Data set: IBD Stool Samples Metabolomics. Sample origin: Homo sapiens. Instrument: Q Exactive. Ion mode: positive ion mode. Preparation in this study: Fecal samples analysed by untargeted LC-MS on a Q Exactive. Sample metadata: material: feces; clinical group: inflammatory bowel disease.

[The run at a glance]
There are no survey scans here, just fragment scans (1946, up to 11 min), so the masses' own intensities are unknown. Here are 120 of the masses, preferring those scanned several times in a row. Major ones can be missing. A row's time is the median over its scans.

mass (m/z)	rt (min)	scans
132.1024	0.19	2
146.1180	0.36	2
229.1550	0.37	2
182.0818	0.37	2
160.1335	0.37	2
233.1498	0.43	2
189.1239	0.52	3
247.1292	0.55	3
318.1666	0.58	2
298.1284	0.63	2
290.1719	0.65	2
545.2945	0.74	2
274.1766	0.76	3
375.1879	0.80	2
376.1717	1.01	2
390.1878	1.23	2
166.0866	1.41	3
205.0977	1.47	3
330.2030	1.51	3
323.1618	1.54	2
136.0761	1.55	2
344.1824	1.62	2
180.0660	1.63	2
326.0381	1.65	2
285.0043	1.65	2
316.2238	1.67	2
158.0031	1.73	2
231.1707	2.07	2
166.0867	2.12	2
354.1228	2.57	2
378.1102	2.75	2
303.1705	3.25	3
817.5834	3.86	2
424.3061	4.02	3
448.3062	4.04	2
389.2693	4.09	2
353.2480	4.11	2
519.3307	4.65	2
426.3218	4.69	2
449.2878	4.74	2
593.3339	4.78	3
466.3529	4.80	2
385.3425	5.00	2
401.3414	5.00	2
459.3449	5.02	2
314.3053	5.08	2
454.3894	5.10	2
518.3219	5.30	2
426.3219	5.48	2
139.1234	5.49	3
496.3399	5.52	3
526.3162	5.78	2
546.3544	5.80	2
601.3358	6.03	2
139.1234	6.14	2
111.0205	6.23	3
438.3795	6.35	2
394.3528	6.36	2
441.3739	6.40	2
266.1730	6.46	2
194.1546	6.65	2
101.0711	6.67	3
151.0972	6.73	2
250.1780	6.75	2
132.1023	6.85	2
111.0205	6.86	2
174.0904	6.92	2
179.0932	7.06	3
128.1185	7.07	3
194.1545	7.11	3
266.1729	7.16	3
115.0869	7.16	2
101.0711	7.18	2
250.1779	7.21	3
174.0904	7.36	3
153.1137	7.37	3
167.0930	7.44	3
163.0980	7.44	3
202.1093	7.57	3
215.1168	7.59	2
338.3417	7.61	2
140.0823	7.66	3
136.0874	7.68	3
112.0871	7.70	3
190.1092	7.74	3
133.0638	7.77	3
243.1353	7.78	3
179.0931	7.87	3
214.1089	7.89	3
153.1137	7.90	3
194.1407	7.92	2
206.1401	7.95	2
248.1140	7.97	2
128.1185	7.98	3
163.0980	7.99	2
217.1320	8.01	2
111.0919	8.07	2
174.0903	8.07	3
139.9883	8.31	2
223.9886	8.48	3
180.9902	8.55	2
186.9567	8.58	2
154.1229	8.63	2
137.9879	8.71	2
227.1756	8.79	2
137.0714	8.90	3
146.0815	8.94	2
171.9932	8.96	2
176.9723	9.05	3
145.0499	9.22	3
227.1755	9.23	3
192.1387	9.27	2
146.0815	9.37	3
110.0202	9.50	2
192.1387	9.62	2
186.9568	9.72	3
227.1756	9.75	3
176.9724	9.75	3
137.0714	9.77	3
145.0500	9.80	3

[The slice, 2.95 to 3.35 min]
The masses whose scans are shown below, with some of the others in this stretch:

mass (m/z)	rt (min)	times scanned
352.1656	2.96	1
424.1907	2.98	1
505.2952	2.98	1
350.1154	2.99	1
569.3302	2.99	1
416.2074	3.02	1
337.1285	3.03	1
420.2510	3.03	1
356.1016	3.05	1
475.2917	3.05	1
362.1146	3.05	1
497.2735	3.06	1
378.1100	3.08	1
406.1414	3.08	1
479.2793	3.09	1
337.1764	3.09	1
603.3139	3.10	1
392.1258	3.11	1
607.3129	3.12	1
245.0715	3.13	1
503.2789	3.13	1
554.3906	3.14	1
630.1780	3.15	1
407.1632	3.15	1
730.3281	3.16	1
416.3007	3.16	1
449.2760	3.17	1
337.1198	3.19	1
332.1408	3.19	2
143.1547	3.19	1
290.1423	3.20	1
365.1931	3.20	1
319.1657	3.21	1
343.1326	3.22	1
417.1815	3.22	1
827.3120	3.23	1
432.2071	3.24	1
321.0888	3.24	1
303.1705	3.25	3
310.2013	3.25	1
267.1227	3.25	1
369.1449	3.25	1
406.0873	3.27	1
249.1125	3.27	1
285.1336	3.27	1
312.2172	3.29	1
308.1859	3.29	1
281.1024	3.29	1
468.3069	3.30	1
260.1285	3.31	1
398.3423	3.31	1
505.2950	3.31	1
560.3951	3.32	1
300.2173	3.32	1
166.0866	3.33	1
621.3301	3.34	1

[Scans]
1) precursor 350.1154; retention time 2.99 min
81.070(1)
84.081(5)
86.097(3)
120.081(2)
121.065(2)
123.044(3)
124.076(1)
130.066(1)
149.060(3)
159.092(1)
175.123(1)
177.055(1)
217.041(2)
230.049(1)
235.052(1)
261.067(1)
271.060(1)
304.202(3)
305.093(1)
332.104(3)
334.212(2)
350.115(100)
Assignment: Neutral losses: CH3NO to 305.093. By mass alone: 159.092 C10H11N2+, 130.066 C9H8N+, 124.076 C7H10NO+, 123.044 C7H7O2+, 121.065 C8H9O+, 120.081 C8H10N+, 86.097 C5H12N+, 84.081 C5H10N+, 81.070 C6H9+.

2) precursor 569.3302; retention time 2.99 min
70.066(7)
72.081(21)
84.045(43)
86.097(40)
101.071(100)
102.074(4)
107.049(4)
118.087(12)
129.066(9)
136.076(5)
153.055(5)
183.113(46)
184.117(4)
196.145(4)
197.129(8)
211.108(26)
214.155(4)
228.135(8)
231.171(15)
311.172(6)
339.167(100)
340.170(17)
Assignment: C26H45N6O8+; most likely C26H44N6O8 as [M+H]+. No structure assigned. Class: Polypeptides.
Assigned peaks:
  339.167 C15H23N4O5+
  231.171 C11H23N2O3+
  228.135 C10H18N3O3+
  211.108 C10H15N2O3+
  197.129 C10H17N2O2+
  196.145 C10H18N3O+
  183.113 C9H15N2O2+
  153.055 C8H9O3+
  136.076 C8H10NO+
  129.066 C5H9N2O2+
  118.087 C5H12NO2+
  107.049 C7H7O+
  101.071 C4H9N2O+
  86.097 C5H12N+
  84.045 C4H6NO+
  72.081 C4H10N+
  70.066 C4H8N+
Candidates for C26H44N6O8 [M+H]+, with the chance of each:
  CCC(C)C(NC(=O)C(CCC(N)=O)NC(=O)C(NC(=O)C1CCC(=O)N1)C(C)C)C(=O)NC(C(=O)O)C(C)C (in silico) 6%
  CC(C)CC(NC(=O)C(CCC(N)=O)NC(=O)C(NC(=O)C1CCC(=O)N1)C(C)C)C(=O)NC(C(=O)O)C(C)C (in silico) 5%
  none of these 89%

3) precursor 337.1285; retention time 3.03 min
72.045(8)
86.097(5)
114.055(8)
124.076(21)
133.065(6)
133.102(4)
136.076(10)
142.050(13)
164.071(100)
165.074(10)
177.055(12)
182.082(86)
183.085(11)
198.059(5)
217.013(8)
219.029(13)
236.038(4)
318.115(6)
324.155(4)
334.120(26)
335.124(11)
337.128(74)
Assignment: By mass alone: 142.050 C6H8NO3+, 136.076 C8H10NO+, 124.076 C7H10NO+, 114.055 C5H8NO2+, 86.097 C5H12N+, 72.045 C3H6NO+.

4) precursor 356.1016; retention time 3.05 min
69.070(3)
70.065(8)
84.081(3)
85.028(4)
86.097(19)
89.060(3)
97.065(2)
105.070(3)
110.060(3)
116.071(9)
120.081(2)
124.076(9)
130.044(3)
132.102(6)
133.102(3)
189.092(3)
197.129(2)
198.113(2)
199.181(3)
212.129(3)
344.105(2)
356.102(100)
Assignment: Ranked ion formulas (unconfirmed): C12H22NO9S+ 0.53. If C12H22NO9S+: fragment formulas: 212.129 C11H18NO3+, 198.113 C10H16NO3+, 189.092 C12H13O2+, 133.102 C10H13+, 132.102 C6H14NO2+, 124.076 C7H10NO+, 120.081 C8H10N+, 116.071 C5H10NO2+, 110.060 C6H8NO+, 105.070 C8H9+, 97.065 C6H9O+, 89.060 C4H9O2+, 86.097 C5H12N+, 85.028 C4H5O2+, 84.081 C5H10N+, 70.065 C4H8N+, 69.070 C5H9+.

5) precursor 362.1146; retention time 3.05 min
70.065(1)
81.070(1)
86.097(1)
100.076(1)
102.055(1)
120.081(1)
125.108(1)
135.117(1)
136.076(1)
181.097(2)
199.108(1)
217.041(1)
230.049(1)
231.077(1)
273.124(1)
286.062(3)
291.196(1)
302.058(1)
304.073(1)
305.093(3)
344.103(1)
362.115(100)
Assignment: Ranked ion formulas (unconfirmed): C20H16N3O4+ 0.42. Neutral losses: H2O to 344.103. By mass alone: 136.076 C8H10NO+, 135.117 C10H15+, 125.108 C7H13N2+, 120.081 C8H10N+, 102.055 C4H8NO2+, 100.076 C5H10NO+, 86.097 C5H12N+, 81.070 C6H9+, 70.065 C4H8N+.

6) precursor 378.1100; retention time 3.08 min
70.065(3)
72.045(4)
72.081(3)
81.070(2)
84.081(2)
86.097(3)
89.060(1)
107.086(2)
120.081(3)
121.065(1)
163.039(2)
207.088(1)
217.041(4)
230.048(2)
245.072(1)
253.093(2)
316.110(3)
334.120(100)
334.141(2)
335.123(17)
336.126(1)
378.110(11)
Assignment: Ranked ion formulas (unconfirmed): C15H21N3NaO5S+ 0.09. Neutral losses: CO2 to 334.120.

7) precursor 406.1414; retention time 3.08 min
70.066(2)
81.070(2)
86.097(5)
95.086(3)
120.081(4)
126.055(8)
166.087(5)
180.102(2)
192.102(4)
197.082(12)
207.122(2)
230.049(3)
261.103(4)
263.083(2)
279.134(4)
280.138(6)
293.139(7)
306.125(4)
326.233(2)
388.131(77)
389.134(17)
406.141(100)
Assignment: C20H25NO6P+ fits the precursor's mass; [M+H]+ of C20H24NO6P. Structure not assigned.
Assigned peaks:
  406.141 C20H25NO6P+ (precursor)
  388.131 C20H23NO5P+ loss of H2O
  306.125 C16H21NO3P+ loss of C4H4O3
  192.102 C11H14NO2+
  166.087 C9H12NO2+
  126.055 C6H8NO2+
  120.081 C8H10N+
  86.097 C5H12N+

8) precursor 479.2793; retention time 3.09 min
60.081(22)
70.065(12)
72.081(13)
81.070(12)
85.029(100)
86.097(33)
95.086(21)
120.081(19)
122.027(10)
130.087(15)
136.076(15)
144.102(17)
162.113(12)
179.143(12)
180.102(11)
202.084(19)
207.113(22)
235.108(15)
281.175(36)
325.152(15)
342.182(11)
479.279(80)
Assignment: By mass alone: 162.113 C7H16NO3+, 144.102 C7H14NO2+, 136.076 C8H10NO+, 130.087 C6H12NO2+, 120.081 C8H10N+, 95.086 C7H11+, 86.097 C5H12N+, 85.029 C4H5O2+, 81.070 C6H9+, 72.081 C4H10N+, 70.065 C4H8N+, 60.081 C3H10N+.

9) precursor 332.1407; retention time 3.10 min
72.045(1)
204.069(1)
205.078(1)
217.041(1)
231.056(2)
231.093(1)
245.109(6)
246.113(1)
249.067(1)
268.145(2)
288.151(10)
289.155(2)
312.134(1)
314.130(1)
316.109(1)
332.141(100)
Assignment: C17H19FN3O3+; most likely C17H18FN3O3 as [M+H]+. No structure assigned. Class: Quinolines and derivatives.
Assigned peaks:
  332.141 C17H19FN3O3+ (precursor)
  316.109 C16H15FN3O3+ loss of CH4
  314.130 C17H17FN3O2+ loss of H2O
  312.134 C17H18N3O3+ loss of HF
  288.151 C16H19FN3O+ loss of CO2
  268.145 C16H18N3O+ loss of CHFO2
  249.067 C12H10FN2O3+ loss of C5H9N
  231.056 C12H8FN2O2+ loss of C5H11NO
  217.041 C11H6FN2O2+ loss of C6H13NO
  205.078 C11H10FN2O+ loss of C6H9NO2
  72.045 C3H6NO+

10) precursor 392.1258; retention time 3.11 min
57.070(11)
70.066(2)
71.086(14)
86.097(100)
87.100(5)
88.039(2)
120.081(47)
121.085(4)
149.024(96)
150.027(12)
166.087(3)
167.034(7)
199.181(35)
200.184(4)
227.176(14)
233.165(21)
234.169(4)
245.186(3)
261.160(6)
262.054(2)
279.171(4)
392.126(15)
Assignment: Ranked ion formulas (unconfirmed): C16H23N3NaO5S+ 0.12. By mass alone: 120.081 C8H10N+, 86.097 C5H12N+, 71.086 C5H11+, 57.070 C4H9+.

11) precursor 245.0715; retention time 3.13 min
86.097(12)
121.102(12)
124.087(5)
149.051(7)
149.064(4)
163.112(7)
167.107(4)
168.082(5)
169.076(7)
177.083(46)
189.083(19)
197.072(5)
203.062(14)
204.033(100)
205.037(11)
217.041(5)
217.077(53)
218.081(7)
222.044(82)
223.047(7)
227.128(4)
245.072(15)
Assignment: Neutral losses: CO to 217.077, C2H2O to 203.062. By mass alone: 86.097 C5H12N+.

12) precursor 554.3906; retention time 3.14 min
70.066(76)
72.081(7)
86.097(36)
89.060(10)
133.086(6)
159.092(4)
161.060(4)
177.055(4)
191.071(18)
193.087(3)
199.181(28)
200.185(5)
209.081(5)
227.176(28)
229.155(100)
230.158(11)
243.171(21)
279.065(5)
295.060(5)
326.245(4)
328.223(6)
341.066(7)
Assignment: C28H52N5O6+; most likely C28H51N5O6 as [M+H]+. No structure assigned. Class: Polypeptides.
Assigned peaks:
  328.223 C16H30N3O4+
  279.065 C17H11O4+
  243.171 C12H23N2O3+
  229.155 C11H21N2O3+
  227.176 C12H23N2O2+
  209.081 C11H13O4+
  199.181 C11H23N2O+
  191.071 C11H11O3+
  159.092 C10H11N2+
  86.097 C5H12N+
  72.081 C4H10N+
  70.066 C4H8N+

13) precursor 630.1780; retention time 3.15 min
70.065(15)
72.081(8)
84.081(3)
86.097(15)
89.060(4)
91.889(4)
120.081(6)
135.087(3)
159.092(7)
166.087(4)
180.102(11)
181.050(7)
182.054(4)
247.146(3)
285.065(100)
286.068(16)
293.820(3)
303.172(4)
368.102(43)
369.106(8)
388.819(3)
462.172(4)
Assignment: By mass alone: 159.092 C10H11N2+, 120.081 C8H10N+, 86.097 C5H12N+, 72.081 C4H10N+, 70.065 C4H8N+.

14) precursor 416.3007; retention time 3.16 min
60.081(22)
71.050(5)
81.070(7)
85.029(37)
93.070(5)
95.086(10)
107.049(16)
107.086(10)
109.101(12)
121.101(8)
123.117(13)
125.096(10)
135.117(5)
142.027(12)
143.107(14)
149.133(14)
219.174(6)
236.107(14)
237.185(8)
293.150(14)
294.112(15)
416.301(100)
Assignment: Fragments are those of a acylcarnitine. Mass fits CAR 15:1;O2, C22H41NO6, as [M+H]+.
Assigned peaks:
  416.301 C22H42NO6+ (precursor)
  237.185 C15H25O2+ loss of C7H17NO4
  219.174 C15H23O+
  149.133 C11H17+
  143.107 C8H15O2+
  142.027 C6H6O4+•
  135.117 C10H15+
  125.096 C8H13O+
  123.117 C9H15+
  121.101 C9H13+
  109.101 C8H13+
  107.086 C8H11+
  107.049 C7H7O+
  95.086 C7H11+
  93.070 C7H9+
  85.029 C4H5O2+
  81.070 C6H9+
  71.050 C4H7O+
  60.081 C3H10N+

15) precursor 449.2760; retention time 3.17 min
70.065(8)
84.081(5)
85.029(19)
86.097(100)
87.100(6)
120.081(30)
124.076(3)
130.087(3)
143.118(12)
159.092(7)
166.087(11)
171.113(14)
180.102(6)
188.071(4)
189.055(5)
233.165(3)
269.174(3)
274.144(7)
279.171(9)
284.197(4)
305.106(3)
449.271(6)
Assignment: C23H37N4O5+; most likely C23H36N4O5 as [M+H]+. No structure assigned. Class: Polypeptides.
Assigned peaks:
  279.171 C15H23N2O3+ loss of C8H14N2O2
  274.144 C16H20NO3+ loss of C7H17N3O2
  189.055 C11H9O3+
  180.102 C10H14NO2+
  171.113 C8H15N2O2+
  166.087 C9H12NO2+
  159.092 C10H11N2+
  143.118 C7H15N2O+
  120.081 C8H10N+
  86.097 C5H12N+
  85.029 C4H5O2+
  84.081 C5H10N+
  70.065 C4H8N+

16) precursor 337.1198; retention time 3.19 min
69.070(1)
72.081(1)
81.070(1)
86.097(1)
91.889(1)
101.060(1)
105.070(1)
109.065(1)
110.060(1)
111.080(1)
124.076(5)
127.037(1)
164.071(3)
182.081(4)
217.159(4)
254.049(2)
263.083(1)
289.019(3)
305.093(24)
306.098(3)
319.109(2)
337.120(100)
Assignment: Ranked ion formulas (unconfirmed): C14H22N2NaO4S+ 0.20. Neutral losses: CH4O to 305.093. By mass alone: 124.076 C7H10NO+, 111.080 C7H11O+, 110.060 C6H8NO+, 109.065 C7H9O+, 86.097 C5H12N+, 81.070 C6H9+, 69.070 C5H9+.

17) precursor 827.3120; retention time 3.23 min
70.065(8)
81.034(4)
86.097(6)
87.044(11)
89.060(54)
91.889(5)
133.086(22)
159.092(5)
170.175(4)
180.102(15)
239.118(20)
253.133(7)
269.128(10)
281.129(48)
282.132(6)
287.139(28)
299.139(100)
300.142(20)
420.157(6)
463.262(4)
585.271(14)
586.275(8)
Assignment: By mass alone: 133.086 C6H13O3+, 89.060 C4H9O2+, 87.044 C4H7O2+, 86.097 C5H12N+, 70.065 C4H8N+.

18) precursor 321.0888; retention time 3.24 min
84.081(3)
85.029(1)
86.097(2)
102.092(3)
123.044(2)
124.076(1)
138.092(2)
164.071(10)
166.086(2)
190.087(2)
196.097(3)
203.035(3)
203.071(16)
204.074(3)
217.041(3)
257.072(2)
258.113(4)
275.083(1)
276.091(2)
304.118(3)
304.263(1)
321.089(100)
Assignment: Neutral losses: CH2O2 + H2O to 257.072. By mass alone: 138.092 C8H12NO+, 124.076 C7H10NO+, 123.044 C7H7O2+, 102.092 C5H12NO+, 86.097 C5H12N+, 85.029 C4H5O2+, 84.081 C5H10N+.

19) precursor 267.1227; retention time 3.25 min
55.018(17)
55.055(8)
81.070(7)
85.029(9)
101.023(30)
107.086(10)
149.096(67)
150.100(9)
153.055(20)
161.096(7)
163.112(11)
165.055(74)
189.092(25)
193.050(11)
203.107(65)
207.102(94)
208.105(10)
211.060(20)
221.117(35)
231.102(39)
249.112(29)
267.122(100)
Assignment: Ion formula probably C14H19O5+.
Assigned peaks:
  267.122 C14H19O5+ (precursor)
  249.112 C14H17O4+ loss of H2O
  231.102 C14H15O3+ loss of 2 H2O
  221.117 C13H17O3+ loss of CH2O2
  211.060 C10H11O5+ loss of C4H8
  207.102 C12H15O3+ loss of C2H4O2
  203.107 C13H15O2+ loss of CH2O2 + H2O
  193.050 C10H9O4+ loss of C4H10O
  189.092 C12H13O2+ loss of C2H6O3
  165.055 C9H9O3+ loss of C5H10O2
  163.112 C11H15O+ loss of C3H4O4
  161.096 C11H13O+ loss of C3H6O4
  153.055 C8H9O3+ loss of C6H10O2
  149.096 C10H13O+ loss of C4H6O4
  107.086 C8H11+ loss of C6H8O5
  101.023 C4H5O3+ loss of C10H14O2
  85.029 C4H5O2+ loss of C10H14O3
  81.070 C6H9+ loss of C8H10O5
  55.055 C4H7+
  55.018 C3H3O+

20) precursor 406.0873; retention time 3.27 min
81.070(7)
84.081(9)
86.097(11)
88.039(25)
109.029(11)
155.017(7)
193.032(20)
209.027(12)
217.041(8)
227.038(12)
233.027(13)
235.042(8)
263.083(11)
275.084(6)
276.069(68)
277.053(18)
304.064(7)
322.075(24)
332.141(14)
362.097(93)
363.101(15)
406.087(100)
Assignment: Neutral losses: CO2 to 362.097. By mass alone: 109.029 C6H5O2+, 88.039 C3H6NO2+, 86.097 C5H12N+, 84.081 C5H10N+, 81.070 C6H9+.

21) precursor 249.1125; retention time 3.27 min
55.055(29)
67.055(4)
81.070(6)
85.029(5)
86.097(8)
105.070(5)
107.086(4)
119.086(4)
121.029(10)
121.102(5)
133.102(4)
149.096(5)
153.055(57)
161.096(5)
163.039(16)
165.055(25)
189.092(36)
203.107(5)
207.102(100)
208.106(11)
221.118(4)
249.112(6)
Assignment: Ion formula C14H17O4+; adduct and structure open.
Assigned peaks:
  249.112 C14H17O4+ (precursor)
  207.102 C12H15O3+ loss of C2H2O
  203.107 C13H15O2+ loss of CH2O2
  189.092 C12H13O2+ loss of C2H4O2
  165.055 C9H9O3+ loss of C5H8O
  163.039 C9H7O3+ loss of C5H10O
  161.096 C11H13O+ loss of C3H4O3
  153.055 C8H9O3+ loss of C6H8O
  149.096 C10H13O+ loss of C4H4O3
  121.102 C9H13+ loss of C5H4O4
  121.029 C7H5O2+ loss of C7H12O2
  107.086 C8H11+ loss of C6H6O4
  105.070 C8H9+ loss of C6H8O4
  85.029 C4H5O2+ loss of C10H12O2
  81.070 C6H9+ loss of C8H8O4
  55.055 C4H7+ loss of C10H10O4

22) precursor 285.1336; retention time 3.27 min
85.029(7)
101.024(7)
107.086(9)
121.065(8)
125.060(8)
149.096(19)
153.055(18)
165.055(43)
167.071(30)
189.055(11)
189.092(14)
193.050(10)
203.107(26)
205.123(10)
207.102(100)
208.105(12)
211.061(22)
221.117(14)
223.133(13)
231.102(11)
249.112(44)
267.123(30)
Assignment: C14H21O6+; most likely C14H20O6 as [M+H]+. No structure assigned.
Assigned peaks:
  267.123 C14H19O5+ loss of H2O
  249.112 C14H17O4+ loss of 2 H2O
  231.102 C14H15O3+ loss of 3 H2O
  223.133 C13H19O3+ loss of CH2O3
  221.117 C13H17O3+ loss of CH2O2 + H2O
  211.061 C10H11O5+ loss of C4H10O
  207.102 C12H15O3+ loss of C2H6O3
  205.123 C13H17O2+ loss of CH4O4
  203.107 C13H15O2+
  189.092 C12H13O2+
  189.055 C11H9O3+
  167.071 C9H11O3+ loss of C5H10O3
  165.055 C9H9O3+ loss of C5H12O3
  153.055 C8H9O3+ loss of C6H12O3
  149.096 C10H13O+ loss of C4H8O5
  125.060 C7H9O2+ loss of C7H12O4
  121.065 C8H9O+ loss of C6H12O5
  107.086 C8H11+ loss of C6H10O6
  101.024 C4H5O3+ loss of C10H16O3
  85.029 C4H5O2+
Candidates for C14H20O6 [M+H]+, with the chance of each:
  Cc1c(CCCC(C)O)oc(CCC(=O)O)c1C(=O)O 21%
  none of these 79%

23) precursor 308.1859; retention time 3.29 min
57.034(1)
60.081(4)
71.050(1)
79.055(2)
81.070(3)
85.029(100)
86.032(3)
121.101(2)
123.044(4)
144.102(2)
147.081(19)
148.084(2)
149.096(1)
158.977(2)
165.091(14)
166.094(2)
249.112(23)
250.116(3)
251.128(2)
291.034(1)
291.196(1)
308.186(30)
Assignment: Ion formula C17H26NO4+; adduct and structure open. Class: Fatty Acyls.
Assigned peaks:
  308.186 C17H26NO4+ (precursor)
  249.112 C14H17O4+ loss of C3H9N
  165.091 C10H13O2+ loss of C7H13NO2
  147.081 C10H11O+ loss of C7H15NO3
  85.029 C4H5O2+
  60.081 C3H10N+

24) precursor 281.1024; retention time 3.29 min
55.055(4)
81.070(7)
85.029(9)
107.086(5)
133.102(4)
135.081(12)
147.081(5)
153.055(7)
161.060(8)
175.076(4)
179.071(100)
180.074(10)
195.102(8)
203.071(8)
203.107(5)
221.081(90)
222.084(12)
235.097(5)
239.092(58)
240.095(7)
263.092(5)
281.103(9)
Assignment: C14H17O6+; most likely C14H16O6 as [M+H]+. No structure assigned.
Assigned peaks:
  281.103 C14H17O6+ (precursor)
  263.092 C14H15O5+ loss of H2O
  239.092 C12H15O5+ loss of C2H2O
  235.097 C13H15O4+ loss of CH2O2
  221.081 C12H13O4+ loss of C2H4O2
  203.107 C13H15O2+ loss of CH2O4
  203.071 C12H11O3+ loss of C2H6O3
  195.102 C11H15O3+ loss of C3H2O3
  179.071 C10H11O3+ loss of C4H6O3
  161.060 C10H9O2+ loss of C4H8O4
  153.055 C8H9O3+ loss of C6H8O3
  147.081 C10H11O+ loss of C4H6O5
  135.081 C9H11O+ loss of C5H6O5
  107.086 C8H11+ loss of C6H6O6
  85.029 C4H5O2+ loss of C10H12O4
  81.070 C6H9+

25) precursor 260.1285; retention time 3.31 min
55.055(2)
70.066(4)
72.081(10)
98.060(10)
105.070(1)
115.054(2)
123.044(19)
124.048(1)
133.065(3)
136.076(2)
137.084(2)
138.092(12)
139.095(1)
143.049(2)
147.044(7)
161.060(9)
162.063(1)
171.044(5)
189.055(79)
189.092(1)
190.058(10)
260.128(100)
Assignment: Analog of Piperyline (O=C(C=CC=Cc1ccc2c(c1)OCO2)N1CCCC1); mass difference -12.0000, -C. Formula C15H17NO3, [M+H]+. The link is tentative.
Assigned peaks:
  260.128 C15H18NO3+ (precursor)
  189.055 C11H9O3+ loss of C4H9N
  171.044 C11H7O2+ loss of C4H11NO
  161.060 C10H9O2+ loss of C5H9NO
  147.044 C9H7O2+ loss of C6H11NO
  143.049 C10H7O+ loss of C5H11NO2
  136.076 C8H10NO+ loss of C7H8O2
  133.065 C9H9O+ loss of C6H9NO2
  123.044 C7H7O2+ loss of C8H11NO
  115.054 C9H7+ loss of C6H11NO3
  105.070 C8H9+ loss of C7H9NO3
  98.060 C5H8NO+ loss of C10H10O2

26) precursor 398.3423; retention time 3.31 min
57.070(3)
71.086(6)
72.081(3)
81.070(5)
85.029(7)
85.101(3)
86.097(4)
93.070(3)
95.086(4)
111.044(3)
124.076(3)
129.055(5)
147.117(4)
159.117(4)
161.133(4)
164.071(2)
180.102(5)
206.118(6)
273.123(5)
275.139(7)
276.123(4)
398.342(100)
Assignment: By mass alone: 161.133 C12H17+, 159.117 C12H15+, 147.117 C11H15+, 129.055 C6H9O3+, 124.076 C7H10NO+, 111.044 C6H7O2+, 95.086 C7H11+, 93.070 C7H9+, 86.097 C5H12N+, 85.101 C6H13+, 85.029 C4H5O2+, 81.070 C6H9+, 72.081 C4H10N+, 71.086 C5H11+, 57.070 C4H9+.

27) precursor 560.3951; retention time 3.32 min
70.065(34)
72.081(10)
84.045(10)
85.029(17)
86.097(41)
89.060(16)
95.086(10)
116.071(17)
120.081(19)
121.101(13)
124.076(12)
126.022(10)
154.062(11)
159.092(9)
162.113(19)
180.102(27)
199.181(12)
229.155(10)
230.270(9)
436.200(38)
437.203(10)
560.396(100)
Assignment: By mass alone: 162.113 C7H16NO3+, 159.092 C10H11N2+, 154.062 C6H8N3O2+, 124.076 C7H10NO+, 121.101 C9H13+, 120.081 C8H10N+, 116.071 C5H10NO2+, 95.086 C7H11+, 89.060 C4H9O2+, 86.097 C5H12N+, 85.029 C4H5O2+, 84.045 C4H6NO+, 72.081 C4H10N+, 70.065 C4H8N+.

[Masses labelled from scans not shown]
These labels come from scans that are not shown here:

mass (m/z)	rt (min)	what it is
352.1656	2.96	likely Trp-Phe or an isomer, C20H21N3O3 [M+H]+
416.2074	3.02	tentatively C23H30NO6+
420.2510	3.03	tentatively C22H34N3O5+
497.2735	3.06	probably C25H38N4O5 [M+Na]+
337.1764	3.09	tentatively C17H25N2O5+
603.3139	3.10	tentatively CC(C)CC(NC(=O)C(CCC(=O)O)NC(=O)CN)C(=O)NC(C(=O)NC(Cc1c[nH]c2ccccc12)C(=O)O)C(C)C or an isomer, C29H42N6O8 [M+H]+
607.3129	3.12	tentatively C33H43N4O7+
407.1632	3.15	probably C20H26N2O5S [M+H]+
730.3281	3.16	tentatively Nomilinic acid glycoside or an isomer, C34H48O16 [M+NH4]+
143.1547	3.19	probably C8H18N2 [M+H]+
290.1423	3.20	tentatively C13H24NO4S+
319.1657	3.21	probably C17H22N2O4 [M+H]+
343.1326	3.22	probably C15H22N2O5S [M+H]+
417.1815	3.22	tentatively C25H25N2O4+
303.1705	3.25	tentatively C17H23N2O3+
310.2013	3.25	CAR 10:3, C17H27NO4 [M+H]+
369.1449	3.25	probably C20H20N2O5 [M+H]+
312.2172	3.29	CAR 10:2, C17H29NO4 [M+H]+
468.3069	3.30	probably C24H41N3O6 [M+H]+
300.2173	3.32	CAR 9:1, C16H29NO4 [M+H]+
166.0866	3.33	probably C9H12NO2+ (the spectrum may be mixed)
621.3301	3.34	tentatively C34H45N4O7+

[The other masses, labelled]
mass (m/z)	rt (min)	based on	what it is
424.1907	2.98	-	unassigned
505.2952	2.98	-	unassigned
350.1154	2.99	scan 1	unassigned
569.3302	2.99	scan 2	probably C26H44N6O8 [M+H]+
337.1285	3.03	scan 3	unassigned
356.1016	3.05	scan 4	unassigned
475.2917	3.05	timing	probably [M+H]+ of the molecule that gives 497.2735 (C25H38N4O5)
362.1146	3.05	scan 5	unassigned
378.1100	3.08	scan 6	unassigned
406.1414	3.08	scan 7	probably C20H24NO6P [M+H]+
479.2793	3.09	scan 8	unassigned
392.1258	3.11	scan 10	unassigned
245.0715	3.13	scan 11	unassigned
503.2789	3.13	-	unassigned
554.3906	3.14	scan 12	probably C28H51N5O6 [M+H]+
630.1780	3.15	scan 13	unassigned
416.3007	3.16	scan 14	CAR 15:1;O2, C22H41NO6 [M+H]+
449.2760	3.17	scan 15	probably C23H36N4O5 [M+H]+
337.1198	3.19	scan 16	unassigned
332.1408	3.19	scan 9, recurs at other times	probably C17H18FN3O3 [M+H]+ (perhaps background, or a peak's tail)
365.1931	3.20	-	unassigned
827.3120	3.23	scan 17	unassigned
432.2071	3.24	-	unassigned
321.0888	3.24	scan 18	unassigned
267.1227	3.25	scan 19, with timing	probably [M+H-H2O]+ of the molecule that gives 285.1336 (C14H20O6)
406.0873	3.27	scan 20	unassigned
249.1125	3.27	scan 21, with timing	probably [M+H-2H2O]+ of the molecule that gives 285.1336 (C14H20O6)
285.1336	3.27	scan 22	probably C14H20O6 [M+H]+
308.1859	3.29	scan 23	C17H26NO4+
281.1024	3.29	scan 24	probably C14H16O6 [M+H]+
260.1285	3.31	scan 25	probably C15H17NO3 [M+H]+
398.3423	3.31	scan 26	unassigned
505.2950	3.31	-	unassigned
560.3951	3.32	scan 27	unassigned

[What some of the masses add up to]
- At 3.06 min, 2 masses probably come from one molecule, C25H38N4O5: 497.2735 [M+Na]+ and 475.2917 [M+H]+.
- At 3.27 min, 3 masses probably come from one molecule, C14H20O6: 285.1336 [M+H]+, 267.1227 [M+H-H2O]+ and 249.1125 [M+H-2H2O]+.